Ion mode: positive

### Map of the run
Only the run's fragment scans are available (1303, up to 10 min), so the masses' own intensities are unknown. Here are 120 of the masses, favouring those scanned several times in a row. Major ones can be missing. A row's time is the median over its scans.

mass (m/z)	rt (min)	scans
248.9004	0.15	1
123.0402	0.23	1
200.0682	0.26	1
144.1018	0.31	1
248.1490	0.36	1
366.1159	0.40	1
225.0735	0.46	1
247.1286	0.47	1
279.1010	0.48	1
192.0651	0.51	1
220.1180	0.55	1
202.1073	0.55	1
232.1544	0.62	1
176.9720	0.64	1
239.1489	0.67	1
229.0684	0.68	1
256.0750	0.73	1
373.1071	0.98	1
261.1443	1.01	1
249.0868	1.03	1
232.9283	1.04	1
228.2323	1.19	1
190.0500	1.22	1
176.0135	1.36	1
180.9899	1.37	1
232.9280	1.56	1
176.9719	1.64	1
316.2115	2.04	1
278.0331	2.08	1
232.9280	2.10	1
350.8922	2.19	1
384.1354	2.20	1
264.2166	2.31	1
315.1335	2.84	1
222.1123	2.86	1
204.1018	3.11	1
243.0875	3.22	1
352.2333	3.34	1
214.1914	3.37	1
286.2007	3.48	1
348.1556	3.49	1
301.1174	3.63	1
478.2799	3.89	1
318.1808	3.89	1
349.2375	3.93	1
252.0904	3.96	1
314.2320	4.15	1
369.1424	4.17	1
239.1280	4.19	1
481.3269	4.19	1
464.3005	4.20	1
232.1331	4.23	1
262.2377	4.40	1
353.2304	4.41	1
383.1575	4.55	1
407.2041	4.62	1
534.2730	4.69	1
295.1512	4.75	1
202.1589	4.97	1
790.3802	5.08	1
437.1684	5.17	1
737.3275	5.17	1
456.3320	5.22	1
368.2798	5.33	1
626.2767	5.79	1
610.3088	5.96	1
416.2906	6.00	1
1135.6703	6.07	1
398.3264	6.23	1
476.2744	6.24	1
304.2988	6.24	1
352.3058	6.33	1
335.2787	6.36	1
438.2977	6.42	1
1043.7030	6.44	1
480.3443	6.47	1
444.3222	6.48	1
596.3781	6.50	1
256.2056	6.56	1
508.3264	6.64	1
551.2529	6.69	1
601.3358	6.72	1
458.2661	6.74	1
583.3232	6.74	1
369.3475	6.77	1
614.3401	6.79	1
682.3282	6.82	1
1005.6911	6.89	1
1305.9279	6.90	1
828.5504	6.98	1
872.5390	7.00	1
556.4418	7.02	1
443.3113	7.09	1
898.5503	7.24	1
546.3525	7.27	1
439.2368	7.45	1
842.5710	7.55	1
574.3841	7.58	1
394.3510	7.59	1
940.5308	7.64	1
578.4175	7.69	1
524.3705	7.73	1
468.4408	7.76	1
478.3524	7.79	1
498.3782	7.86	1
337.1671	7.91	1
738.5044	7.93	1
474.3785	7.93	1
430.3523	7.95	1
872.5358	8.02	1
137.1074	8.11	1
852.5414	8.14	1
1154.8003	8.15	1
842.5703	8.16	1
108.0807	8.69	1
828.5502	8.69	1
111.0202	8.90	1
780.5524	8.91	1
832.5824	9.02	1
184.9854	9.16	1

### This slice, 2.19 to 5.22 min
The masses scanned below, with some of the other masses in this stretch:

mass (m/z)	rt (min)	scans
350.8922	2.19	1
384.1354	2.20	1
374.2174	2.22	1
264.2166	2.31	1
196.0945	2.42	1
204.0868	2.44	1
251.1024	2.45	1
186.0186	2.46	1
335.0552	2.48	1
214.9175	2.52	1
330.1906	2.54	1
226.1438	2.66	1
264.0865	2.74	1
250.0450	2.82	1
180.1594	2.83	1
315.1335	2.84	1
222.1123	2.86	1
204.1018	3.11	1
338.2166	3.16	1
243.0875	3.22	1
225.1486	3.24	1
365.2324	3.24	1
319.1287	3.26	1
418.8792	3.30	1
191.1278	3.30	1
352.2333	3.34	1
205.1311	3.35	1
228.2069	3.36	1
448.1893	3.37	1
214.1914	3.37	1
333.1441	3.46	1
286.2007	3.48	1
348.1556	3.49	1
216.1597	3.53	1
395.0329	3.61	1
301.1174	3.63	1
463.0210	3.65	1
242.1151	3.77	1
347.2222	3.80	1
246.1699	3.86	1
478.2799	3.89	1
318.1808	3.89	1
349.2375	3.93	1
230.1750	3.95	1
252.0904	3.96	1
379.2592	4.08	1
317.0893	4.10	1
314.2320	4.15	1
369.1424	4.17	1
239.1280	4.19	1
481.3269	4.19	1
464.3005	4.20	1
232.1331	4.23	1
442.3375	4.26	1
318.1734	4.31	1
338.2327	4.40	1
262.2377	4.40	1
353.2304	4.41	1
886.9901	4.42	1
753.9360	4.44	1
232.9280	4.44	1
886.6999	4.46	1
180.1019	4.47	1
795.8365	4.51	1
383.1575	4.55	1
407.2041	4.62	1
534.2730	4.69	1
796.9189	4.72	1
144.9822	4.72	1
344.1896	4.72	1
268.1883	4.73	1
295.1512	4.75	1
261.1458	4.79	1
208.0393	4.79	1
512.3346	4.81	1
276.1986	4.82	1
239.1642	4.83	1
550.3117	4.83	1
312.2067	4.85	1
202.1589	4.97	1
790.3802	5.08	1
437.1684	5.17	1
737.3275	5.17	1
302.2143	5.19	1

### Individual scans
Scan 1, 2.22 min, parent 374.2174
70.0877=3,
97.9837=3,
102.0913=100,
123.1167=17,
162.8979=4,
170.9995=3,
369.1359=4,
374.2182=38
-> Ion formula probably C18H32NO7+. Another ion of the same compound would help confirm this. (p = 0.68).
Peak formulas, by exact mass: 102.0913: C5H12NO+ | 123.1167: C9H15+ | 374.2182: C18H32NO7+ precursor

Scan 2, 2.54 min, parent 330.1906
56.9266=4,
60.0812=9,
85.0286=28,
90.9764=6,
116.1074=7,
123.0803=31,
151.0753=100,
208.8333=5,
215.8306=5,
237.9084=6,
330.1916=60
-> Ion formula C16H28NO6+; adduct and structure open. (p = 1.00).
Peak formulas, by exact mass: 60.0812: C3H10N+ | 85.0286: C4H5O2+ | 116.1074: C6H14NO+ | 123.0803: C8H11O+ | 151.0753: C9H11O2+ | 330.1916: C16H28NO6+ precursor

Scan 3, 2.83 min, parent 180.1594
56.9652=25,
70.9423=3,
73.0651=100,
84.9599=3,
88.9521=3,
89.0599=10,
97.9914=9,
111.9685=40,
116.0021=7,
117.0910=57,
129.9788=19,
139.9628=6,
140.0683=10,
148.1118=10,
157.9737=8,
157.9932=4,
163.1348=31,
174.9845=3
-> Ion formula C8H22NO3+; adduct and structure open. Another ion of the same compound would help confirm this. (p = 0.94).
Peak formulas, by exact mass: 73.0651: C4H9O+ | 89.0599: C4H9O2+ | 117.0910: C6H13O2+

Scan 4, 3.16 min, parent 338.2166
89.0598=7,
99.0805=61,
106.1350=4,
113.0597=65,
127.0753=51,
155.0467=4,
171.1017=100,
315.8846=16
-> Likely formula C15H28O7 ([M+NH4]+, ion C15H32NO7+). (p = 0.97). Likely class: Fatty Acyls.
Peak formulas, by exact mass: 89.0598: C4H9O2+ | 99.0805: C6H11O+ | 113.0597: C6H9O2+ | 127.0753: C7H11O2+ | 171.1017: C9H15O3+
Candidates for C15H28O7 [M+NH4]+, with the chance of each: CC(=O)CCCCC(=O)OCCOCCOCCOCCO (in silico) 0.14 | CC(=O)CCC(C)C(=O)OCCOCCOCCOCCO (in silico) 0.10 | something else 0.76

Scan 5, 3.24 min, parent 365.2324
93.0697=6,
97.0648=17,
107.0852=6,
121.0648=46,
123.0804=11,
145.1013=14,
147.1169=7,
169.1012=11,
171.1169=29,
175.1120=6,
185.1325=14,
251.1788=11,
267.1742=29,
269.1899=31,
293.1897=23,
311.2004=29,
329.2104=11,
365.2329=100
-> Likely formula C21H32O5 ([M+H]+, ion C21H33O5+). (p = 0.96). Likely class: Steroids and steroid derivatives.
Peak formulas, by exact mass: 93.0697: C7H9+ | 97.0648: C6H9O+ | 107.0852: C8H11+ | 121.0648: C8H9O+ | 123.0804: C8H11O+ | 145.1013: C11H13+ | 147.1169: C11H15+ | 169.1012: C13H13+ | 171.1169: C13H15+ | 175.1120: C12H15O+ | 185.1325: C14H17+ | 251.1788: C19H23+ | 267.1742: C19H23O+ | 269.1899: C19H25O+ | 293.1897: C21H25O+ | 311.2004: C21H27O2+ (3 H2O lost) | 329.2104: C21H29O3+ (2 H2O lost) | 365.2329: C21H33O5+ precursor
Candidates for C21H32O5 [M+H]+, with the chance of each: 20alpha-Dihydrocortisol, CC12CCC(=O)C=C1CCC1C2C(O)CC2(C)C1CCC2(O)C(O)CO 0.46 | CC12C(=CC(=O)CC1O)CCC1C2CCC2(C)C1CCC2(O)C(O)CO 0.08 | something else 0.46

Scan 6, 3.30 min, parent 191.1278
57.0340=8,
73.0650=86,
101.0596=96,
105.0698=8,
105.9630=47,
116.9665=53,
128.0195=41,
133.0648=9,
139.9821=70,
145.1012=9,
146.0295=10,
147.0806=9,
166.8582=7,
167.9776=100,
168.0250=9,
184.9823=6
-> Likely formula C9H18O4 ([M+H]+, ion C9H19O4+). Much of the strong signal is not assigned to this ion.

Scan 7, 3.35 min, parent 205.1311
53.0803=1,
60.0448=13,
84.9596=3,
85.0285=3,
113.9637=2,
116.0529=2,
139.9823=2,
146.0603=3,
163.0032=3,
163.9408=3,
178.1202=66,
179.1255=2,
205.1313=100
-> Ion formula C10H18N2NaO+; adduct and structure open. (p = 0.94).
Peak formulas, by exact mass: 60.0448: C2H6NO+ | 178.1202: C9H17NNaO+ (HCN lost) | 205.1313: C10H18N2NaO+ precursor

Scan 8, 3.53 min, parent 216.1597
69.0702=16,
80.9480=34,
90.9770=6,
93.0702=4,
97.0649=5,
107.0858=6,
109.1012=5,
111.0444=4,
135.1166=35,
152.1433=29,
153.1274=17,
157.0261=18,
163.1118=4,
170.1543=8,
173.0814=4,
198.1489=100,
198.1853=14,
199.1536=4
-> Likely formula C11H21NO3 ([M+H]+, ion C11H22NO3+). (p = 0.96).
Peak formulas, by exact mass: 69.0702: C5H9+ | 93.0702: C7H9+ | 97.0649: C6H9O+ | 107.0858: C8H11+ | 109.1012: C8H13+ | 111.0444: C6H7O2+ | 135.1166: C10H15+ | 152.1433: C10H18N+ (CH2O2 + H2O lost) | 153.1274: C10H17O+ (CH5NO2 lost) | 163.1118: C11H15O+ (2 H2O + NH3 lost) | 170.1543: C10H20NO+ (CH2O2 lost) | 198.1489: C11H20NO2+ (H2O lost)

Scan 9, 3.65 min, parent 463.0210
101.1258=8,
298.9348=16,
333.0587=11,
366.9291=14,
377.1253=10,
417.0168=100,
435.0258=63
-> Losses from the precursor: CO to 435.0258, CH2O2 to 417.0168.

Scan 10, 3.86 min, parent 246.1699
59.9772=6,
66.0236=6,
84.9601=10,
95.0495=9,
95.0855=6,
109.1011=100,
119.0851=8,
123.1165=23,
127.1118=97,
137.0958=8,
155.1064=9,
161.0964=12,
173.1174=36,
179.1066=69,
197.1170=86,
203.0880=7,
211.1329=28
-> Ion formula C12H24NO4+; adduct and structure open. (p = 1.00).
Peak formulas, by exact mass: 95.0495: C6H7O+ | 95.0855: C7H11+ | 109.1011: C8H13+ | 119.0851: C9H11+ | 123.1165: C9H15+ | 127.1118: C8H15O+ | 137.0958: C9H13O+ | 155.1064: C9H15O2+ (C3H9NO2 lost) | 161.0964: C11H13O+ | 173.1174: C9H17O3+ (C3H7NO lost) | 179.1066: C11H15O2+ | 197.1170: C11H17O3+ | 211.1329: C12H19O3+ (H2O + NH3 lost)

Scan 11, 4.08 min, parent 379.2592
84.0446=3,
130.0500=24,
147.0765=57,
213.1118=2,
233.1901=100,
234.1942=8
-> Best formula C21H34N2O4 as [M+H]+; not identified further.
Peak formulas, by exact mass: 130.0500: C5H8NO3+ | 147.0765: C5H11N2O3+ | 233.1901: C16H25O+

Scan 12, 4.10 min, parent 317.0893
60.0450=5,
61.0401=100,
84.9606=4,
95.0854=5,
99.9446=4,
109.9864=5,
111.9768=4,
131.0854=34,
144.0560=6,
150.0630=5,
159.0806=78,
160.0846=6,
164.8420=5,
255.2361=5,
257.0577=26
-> Fragments with one fitting formula: 144.0560 C8H6N3+, 131.0854 C10H11+, 95.0854 C7H11+, 60.0450 C2H6NO+. Candidate ion formulas, none certain: C12H18N2O6P+ 0.09.

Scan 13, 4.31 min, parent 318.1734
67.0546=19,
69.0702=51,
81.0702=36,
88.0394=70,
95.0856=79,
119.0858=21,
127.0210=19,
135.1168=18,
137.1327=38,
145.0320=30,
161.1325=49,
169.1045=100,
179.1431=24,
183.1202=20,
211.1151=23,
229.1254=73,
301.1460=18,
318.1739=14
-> Ion formula C15H28NO4S+; adduct and structure open. (p = 0.98). Likely class: Carboxylic acids and derivatives.
Peak formulas, by exact mass: 67.0546: C5H7+ | 69.0702: C5H9+ | 81.0702: C6H9+ | 88.0394: C3H6NO2+ | 95.0856: C7H11+ | 119.0858: C9H11+ | 127.0210: C6H7OS+ | 135.1168: C10H15+ | 137.1327: C10H17+ | 145.0320: C6H9O2S+ | 161.1325: C12H17+ | 169.1045: C10H17S+ | 179.1431: C12H19O+ | 183.1202: C11H19S+ | 211.1151: C12H19OS+ | 229.1254: C12H21O2S+ (C3H7NO2 lost) | 301.1460: C15H25O4S+ (NH3 lost) | 318.1739: C15H28NO4S+ precursor

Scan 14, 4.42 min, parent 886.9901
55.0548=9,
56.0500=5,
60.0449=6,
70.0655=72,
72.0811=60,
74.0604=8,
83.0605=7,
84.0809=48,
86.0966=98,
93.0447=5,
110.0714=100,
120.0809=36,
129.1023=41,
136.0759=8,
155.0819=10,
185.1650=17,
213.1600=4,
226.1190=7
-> Fragments with one fitting formula: 155.0819 C7H11N2O2+, 136.0759 C8H10NO+, 129.1023 C6H13N2O+, 120.0809 C8H10N+, 110.0714 C5H8N3+, 86.0966 C5H12N+, 84.0809 C5H10N+, 83.0605 C4H7N2+, 74.0604 C3H8NO+, 72.0811 C4H10N+, 70.0655 C4H8N+, 60.0449 C2H6NO+, 56.0500 C3H6N+, 55.0548 C4H7+. Often a marker: 120.0809 (phenylalanine immonium), 110.0714 (histidine immonium), 86.0966 (leucine or isoleucine immonium); isomers are possible.

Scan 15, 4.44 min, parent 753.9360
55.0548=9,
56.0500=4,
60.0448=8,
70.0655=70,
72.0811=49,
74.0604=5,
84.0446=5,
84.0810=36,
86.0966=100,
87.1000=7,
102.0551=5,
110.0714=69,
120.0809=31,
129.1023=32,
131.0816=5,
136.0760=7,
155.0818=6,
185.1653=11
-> Fragments with one fitting formula: 155.0818 C7H11N2O2+, 136.0760 C8H10NO+, 129.1023 C6H13N2O+, 120.0809 C8H10N+, 110.0714 C5H8N3+, 86.0966 C5H12N+, 84.0810 C5H10N+, 72.0811 C4H10N+, 70.0655 C4H8N+, 60.0448 C2H6NO+, 55.0548 C4H7+. Often a marker: 120.0809 (phenylalanine immonium), 110.0714 (histidine immonium), 86.0966 (leucine or isoleucine immonium); isomers are possible.

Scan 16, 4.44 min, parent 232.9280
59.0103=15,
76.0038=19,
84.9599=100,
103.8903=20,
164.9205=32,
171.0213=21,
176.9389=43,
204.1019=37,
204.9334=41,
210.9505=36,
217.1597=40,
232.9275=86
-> Likely inorganic or metal-containing ion. (p = 0.65)

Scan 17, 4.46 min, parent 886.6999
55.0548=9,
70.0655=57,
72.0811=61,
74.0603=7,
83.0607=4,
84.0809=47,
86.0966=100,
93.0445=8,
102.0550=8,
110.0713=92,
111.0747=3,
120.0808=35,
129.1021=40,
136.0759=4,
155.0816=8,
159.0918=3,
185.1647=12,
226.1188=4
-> Fragments with one fitting formula: 155.0816 C7H11N2O2+, 129.1021 C6H13N2O+, 120.0808 C8H10N+, 110.0713 C5H8N3+, 102.0550 C4H8NO2+, 93.0445 C5H5N2+, 86.0966 C5H12N+, 84.0809 C5H10N+, 74.0603 C3H8NO+, 72.0811 C4H10N+, 70.0655 C4H8N+, 55.0548 C4H7+. Often a marker: 120.0808 (phenylalanine immonium), 110.0713 (histidine immonium), 86.0966 (leucine or isoleucine immonium); isomers are possible.

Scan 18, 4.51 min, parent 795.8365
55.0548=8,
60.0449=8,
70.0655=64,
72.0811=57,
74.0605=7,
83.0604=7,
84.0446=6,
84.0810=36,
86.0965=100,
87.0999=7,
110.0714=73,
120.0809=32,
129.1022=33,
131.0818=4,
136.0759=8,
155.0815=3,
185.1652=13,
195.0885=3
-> Fragments with one fitting formula: 136.0759 C8H10NO+, 129.1022 C6H13N2O+, 120.0809 C8H10N+, 110.0714 C5H8N3+, 86.0965 C5H12N+, 84.0810 C5H10N+, 84.0446 C4H6NO+, 83.0604 C4H7N2+, 74.0605 C3H8NO+, 72.0811 C4H10N+, 70.0655 C4H8N+, 60.0449 C2H6NO+, 55.0548 C4H7+. Often a marker: 120.0809 (phenylalanine immonium), 110.0714 (histidine immonium), 86.0965 (leucine or isoleucine immonium); isomers are possible.

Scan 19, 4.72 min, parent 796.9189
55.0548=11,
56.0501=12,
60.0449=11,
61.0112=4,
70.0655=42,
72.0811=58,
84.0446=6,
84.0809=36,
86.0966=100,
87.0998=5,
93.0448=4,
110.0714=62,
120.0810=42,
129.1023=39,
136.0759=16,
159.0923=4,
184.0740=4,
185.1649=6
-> Fragments with one fitting formula: 136.0759 C8H10NO+, 129.1023 C6H13N2O+, 120.0810 C8H10N+, 110.0714 C5H8N3+, 86.0966 C5H12N+, 84.0809 C5H10N+, 84.0446 C4H6NO+, 72.0811 C4H10N+, 70.0655 C4H8N+, 60.0449 C2H6NO+, 56.0501 C3H6N+, 55.0548 C4H7+. Often a marker: 136.0759 (tyrosine immonium), 120.0810 (phenylalanine immonium), 110.0714 (histidine immonium); isomers are possible.

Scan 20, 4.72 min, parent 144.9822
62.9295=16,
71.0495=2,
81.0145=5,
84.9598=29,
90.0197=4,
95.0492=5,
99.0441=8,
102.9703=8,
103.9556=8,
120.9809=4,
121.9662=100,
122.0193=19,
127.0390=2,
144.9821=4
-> Likely inorganic or metal-containing ion. (p = 0.80)

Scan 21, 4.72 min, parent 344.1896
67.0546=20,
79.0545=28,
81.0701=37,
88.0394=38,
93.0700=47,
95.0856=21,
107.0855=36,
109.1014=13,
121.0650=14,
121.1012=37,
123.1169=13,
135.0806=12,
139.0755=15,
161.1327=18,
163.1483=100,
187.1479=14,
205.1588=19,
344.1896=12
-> Likely formula C17H29NO4S ([M+H]+, ion C17H30NO4S+). (p = 0.73).
Peak formulas, by exact mass: 67.0546: C5H7+ | 79.0545: C6H7+ | 81.0701: C6H9+ | 88.0394: C3H6NO2+ | 93.0700: C7H9+ | 95.0856: C7H11+ | 107.0855: C8H11+ | 109.1014: C8H13+ | 121.0650: C8H9O+ | 121.1012: C9H13+ | 123.1169: C9H15+ | 135.0806: C9H11O+ | 139.0755: C8H11O2+ | 161.1327: C12H17+ | 163.1483: C12H19+ | 187.1479: C14H19+ | 205.1588: C14H21O+ | 344.1896: C17H30NO4S+ precursor

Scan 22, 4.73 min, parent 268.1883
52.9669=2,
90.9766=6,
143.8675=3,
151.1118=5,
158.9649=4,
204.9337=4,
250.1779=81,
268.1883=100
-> Losses from the precursor: H2O to 250.1779.

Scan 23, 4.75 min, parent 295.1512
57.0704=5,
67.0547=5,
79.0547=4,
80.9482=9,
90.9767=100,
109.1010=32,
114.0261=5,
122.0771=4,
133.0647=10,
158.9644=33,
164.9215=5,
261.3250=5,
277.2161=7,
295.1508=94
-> Ion formula probably C14H24NaO5+. Another ion of the same compound would help confirm this. Much of the strong signal is not assigned to this ion.

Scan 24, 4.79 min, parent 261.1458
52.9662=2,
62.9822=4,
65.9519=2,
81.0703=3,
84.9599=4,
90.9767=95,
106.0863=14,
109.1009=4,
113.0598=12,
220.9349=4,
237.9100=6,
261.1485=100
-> Fragments with one fitting formula: 113.0598 C6H9O2+, 106.0863 C4H12NO2+.

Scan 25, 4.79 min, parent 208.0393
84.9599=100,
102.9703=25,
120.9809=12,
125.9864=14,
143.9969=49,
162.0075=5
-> Probably not a sample metabolite as such: calcium adduct ion, CaC7H10N3O2+. (p = 0.80)

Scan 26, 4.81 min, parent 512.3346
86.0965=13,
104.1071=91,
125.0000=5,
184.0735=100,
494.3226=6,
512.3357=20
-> Tentatively the lipid LPC 16:0;O (C24H50NO8P, [M+H]+). (p = 0.99).
Peak formulas, by exact mass: 86.0965: C5H12N+ | 104.1071: C5H14NO+ | 125.0000: C2H6O4P+ | 184.0735: C5H15NO4P+ | 494.3226: C24H49NO7P+ (H2O lost) | 512.3357: C24H51NO8P+ precursor

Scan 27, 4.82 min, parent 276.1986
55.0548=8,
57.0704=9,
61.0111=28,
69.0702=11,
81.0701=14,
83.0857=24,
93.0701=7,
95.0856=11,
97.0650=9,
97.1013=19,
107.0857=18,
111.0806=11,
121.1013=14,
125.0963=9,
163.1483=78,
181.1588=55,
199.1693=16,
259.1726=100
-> Losses from the precursor: NH3 to 259.1726. Candidate ion formulas, none certain: C14H30NO2S+ 0.81. The first would be C14H29NO2S as [M+H]+. If C14H30NO2S+: assigned ions: 259.1726 C14H27O2S+, 199.1693 C12H23O2+, 181.1588 C12H21O+, 163.1483 C12H19+, 125.0963 C8H13O+, 121.1013 C9H13+, 111.0806 C7H11O+, 107.0857 C8H11+, 97.1013 C7H13+, 97.0650 C6H9O+, 95.0856 C7H11+, 93.0701 C7H9+, 83.0857 C6H11+, 81.0701 C6H9+, 69.0702 C5H9+, 61.0111 C2H5S+, 57.0704 C4H9+, 55.0548 C4H7+.

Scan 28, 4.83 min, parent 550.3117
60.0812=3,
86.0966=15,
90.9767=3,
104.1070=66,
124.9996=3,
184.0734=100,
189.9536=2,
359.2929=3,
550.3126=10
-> Ion formula C26H49NO9P+; adduct and structure open. (p = 0.93). Likely class: Glycerophospholipids.
Peak formulas, by exact mass: 86.0966: C5H12N+ | 104.1070: C5H14NO+ | 184.0734: C5H15NO4P+ | 550.3126: C26H49NO9P+ precursor

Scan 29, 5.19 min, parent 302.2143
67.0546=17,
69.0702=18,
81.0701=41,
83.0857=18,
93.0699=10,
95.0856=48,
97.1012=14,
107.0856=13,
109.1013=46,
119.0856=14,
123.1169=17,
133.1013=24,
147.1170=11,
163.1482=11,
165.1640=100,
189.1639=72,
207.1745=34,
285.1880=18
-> Ion formula probably C16H32NO2S+. (p = 0.81).
Peak formulas, by exact mass: 67.0546: C5H7+ | 69.0702: C5H9+ | 81.0701: C6H9+ | 83.0857: C6H11+ | 93.0699: C7H9+ | 95.0856: C7H11+ | 97.1012: C7H13+ | 107.0856: C8H11+ | 109.1013: C8H13+ | 119.0856: C9H11+ | 123.1169: C9H15+ | 133.1013: C10H13+ | 147.1170: C11H15+ | 163.1482: C12H19+ | 165.1640: C12H21+ | 189.1639: C14H21+ | 207.1745: C14H23O+ | 285.1880: C16H29O2S+ (NH3 lost)

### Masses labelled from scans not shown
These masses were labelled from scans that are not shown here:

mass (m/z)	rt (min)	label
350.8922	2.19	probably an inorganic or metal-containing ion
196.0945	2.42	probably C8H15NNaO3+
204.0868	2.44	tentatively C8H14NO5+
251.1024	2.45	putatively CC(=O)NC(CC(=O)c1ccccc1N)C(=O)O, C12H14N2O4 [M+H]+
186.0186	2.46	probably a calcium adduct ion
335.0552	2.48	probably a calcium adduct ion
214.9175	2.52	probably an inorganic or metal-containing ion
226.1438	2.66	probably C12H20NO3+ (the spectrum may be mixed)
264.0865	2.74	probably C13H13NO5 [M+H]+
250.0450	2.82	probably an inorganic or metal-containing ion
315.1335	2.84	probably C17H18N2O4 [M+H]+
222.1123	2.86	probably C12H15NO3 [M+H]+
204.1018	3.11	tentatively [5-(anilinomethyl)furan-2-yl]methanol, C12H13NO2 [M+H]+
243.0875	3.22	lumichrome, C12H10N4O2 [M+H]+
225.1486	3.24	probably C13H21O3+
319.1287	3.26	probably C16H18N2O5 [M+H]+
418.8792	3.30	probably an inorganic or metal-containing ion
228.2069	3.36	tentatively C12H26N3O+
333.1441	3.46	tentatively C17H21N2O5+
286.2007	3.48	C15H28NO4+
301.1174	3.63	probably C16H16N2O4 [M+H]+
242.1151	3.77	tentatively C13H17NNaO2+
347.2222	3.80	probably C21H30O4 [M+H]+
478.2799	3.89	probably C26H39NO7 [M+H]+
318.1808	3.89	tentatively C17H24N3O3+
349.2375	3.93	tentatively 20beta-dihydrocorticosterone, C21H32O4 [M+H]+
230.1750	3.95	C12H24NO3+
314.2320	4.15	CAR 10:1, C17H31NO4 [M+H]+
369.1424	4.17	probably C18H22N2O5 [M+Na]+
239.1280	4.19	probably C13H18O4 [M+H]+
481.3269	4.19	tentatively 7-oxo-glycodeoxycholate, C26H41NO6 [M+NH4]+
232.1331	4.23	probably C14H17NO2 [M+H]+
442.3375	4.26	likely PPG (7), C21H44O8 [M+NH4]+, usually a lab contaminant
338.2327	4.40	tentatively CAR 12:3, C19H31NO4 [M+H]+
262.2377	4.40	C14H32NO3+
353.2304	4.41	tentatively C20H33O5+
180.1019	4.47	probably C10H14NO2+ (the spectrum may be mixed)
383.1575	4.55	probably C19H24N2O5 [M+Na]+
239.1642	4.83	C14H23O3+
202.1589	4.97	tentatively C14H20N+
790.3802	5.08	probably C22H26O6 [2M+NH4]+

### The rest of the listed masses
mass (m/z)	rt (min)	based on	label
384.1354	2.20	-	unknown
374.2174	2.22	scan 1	tentatively C18H32NO7+
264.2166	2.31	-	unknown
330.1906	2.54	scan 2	C16H28NO6+
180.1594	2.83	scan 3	probably C8H22NO3+
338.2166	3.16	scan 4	probably C15H28O7 [M+NH4]+
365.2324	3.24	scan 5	probably C21H32O5 [M+H]+
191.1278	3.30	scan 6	probably C9H18O4 [M+H]+ (the spectrum may be mixed)
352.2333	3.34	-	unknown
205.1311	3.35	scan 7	C10H18N2NaO+
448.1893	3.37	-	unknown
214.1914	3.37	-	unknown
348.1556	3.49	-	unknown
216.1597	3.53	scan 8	probably C11H21NO3 [M+H]+
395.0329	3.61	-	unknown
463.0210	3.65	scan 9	unknown
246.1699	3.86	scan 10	C12H24NO4+
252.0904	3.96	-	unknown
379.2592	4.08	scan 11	probably C21H34N2O4 [M+H]+
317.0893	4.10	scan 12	unknown
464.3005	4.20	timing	probably [M+H]+ of the molecule that gives 481.3269 (tentatively 7-oxo-glycodeoxycholate)
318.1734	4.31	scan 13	C15H28NO4S+
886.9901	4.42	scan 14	unknown
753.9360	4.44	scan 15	unknown
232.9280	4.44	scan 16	probably an inorganic or metal-containing ion
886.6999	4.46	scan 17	unknown
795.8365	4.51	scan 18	unknown
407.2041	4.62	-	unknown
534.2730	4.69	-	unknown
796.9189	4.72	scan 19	unknown
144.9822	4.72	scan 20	probably an inorganic or metal-containing ion
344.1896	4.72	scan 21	probably C17H29NO4S [M+H]+
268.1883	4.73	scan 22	unknown
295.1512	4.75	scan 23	tentatively C14H24NaO5+ (the spectrum may be mixed)
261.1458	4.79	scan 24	unknown
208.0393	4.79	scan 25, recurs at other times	probably a calcium adduct ion (perhaps background, or a peak's tail)
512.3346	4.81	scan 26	tentatively LPC 16:0;O, C24H50NO8P [M+H]+
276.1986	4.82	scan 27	unknown
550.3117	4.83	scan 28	C26H49NO9P+
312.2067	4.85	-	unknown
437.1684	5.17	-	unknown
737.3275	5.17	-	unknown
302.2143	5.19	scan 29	tentatively C16H32NO2S+

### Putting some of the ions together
- At 4.19 min, 2 masses probably come from one molecule, tentatively 7-oxo-glycodeoxycholate (C26H41NO6): 481.3269 [M+NH4]+ and 464.3005 [M+H]+.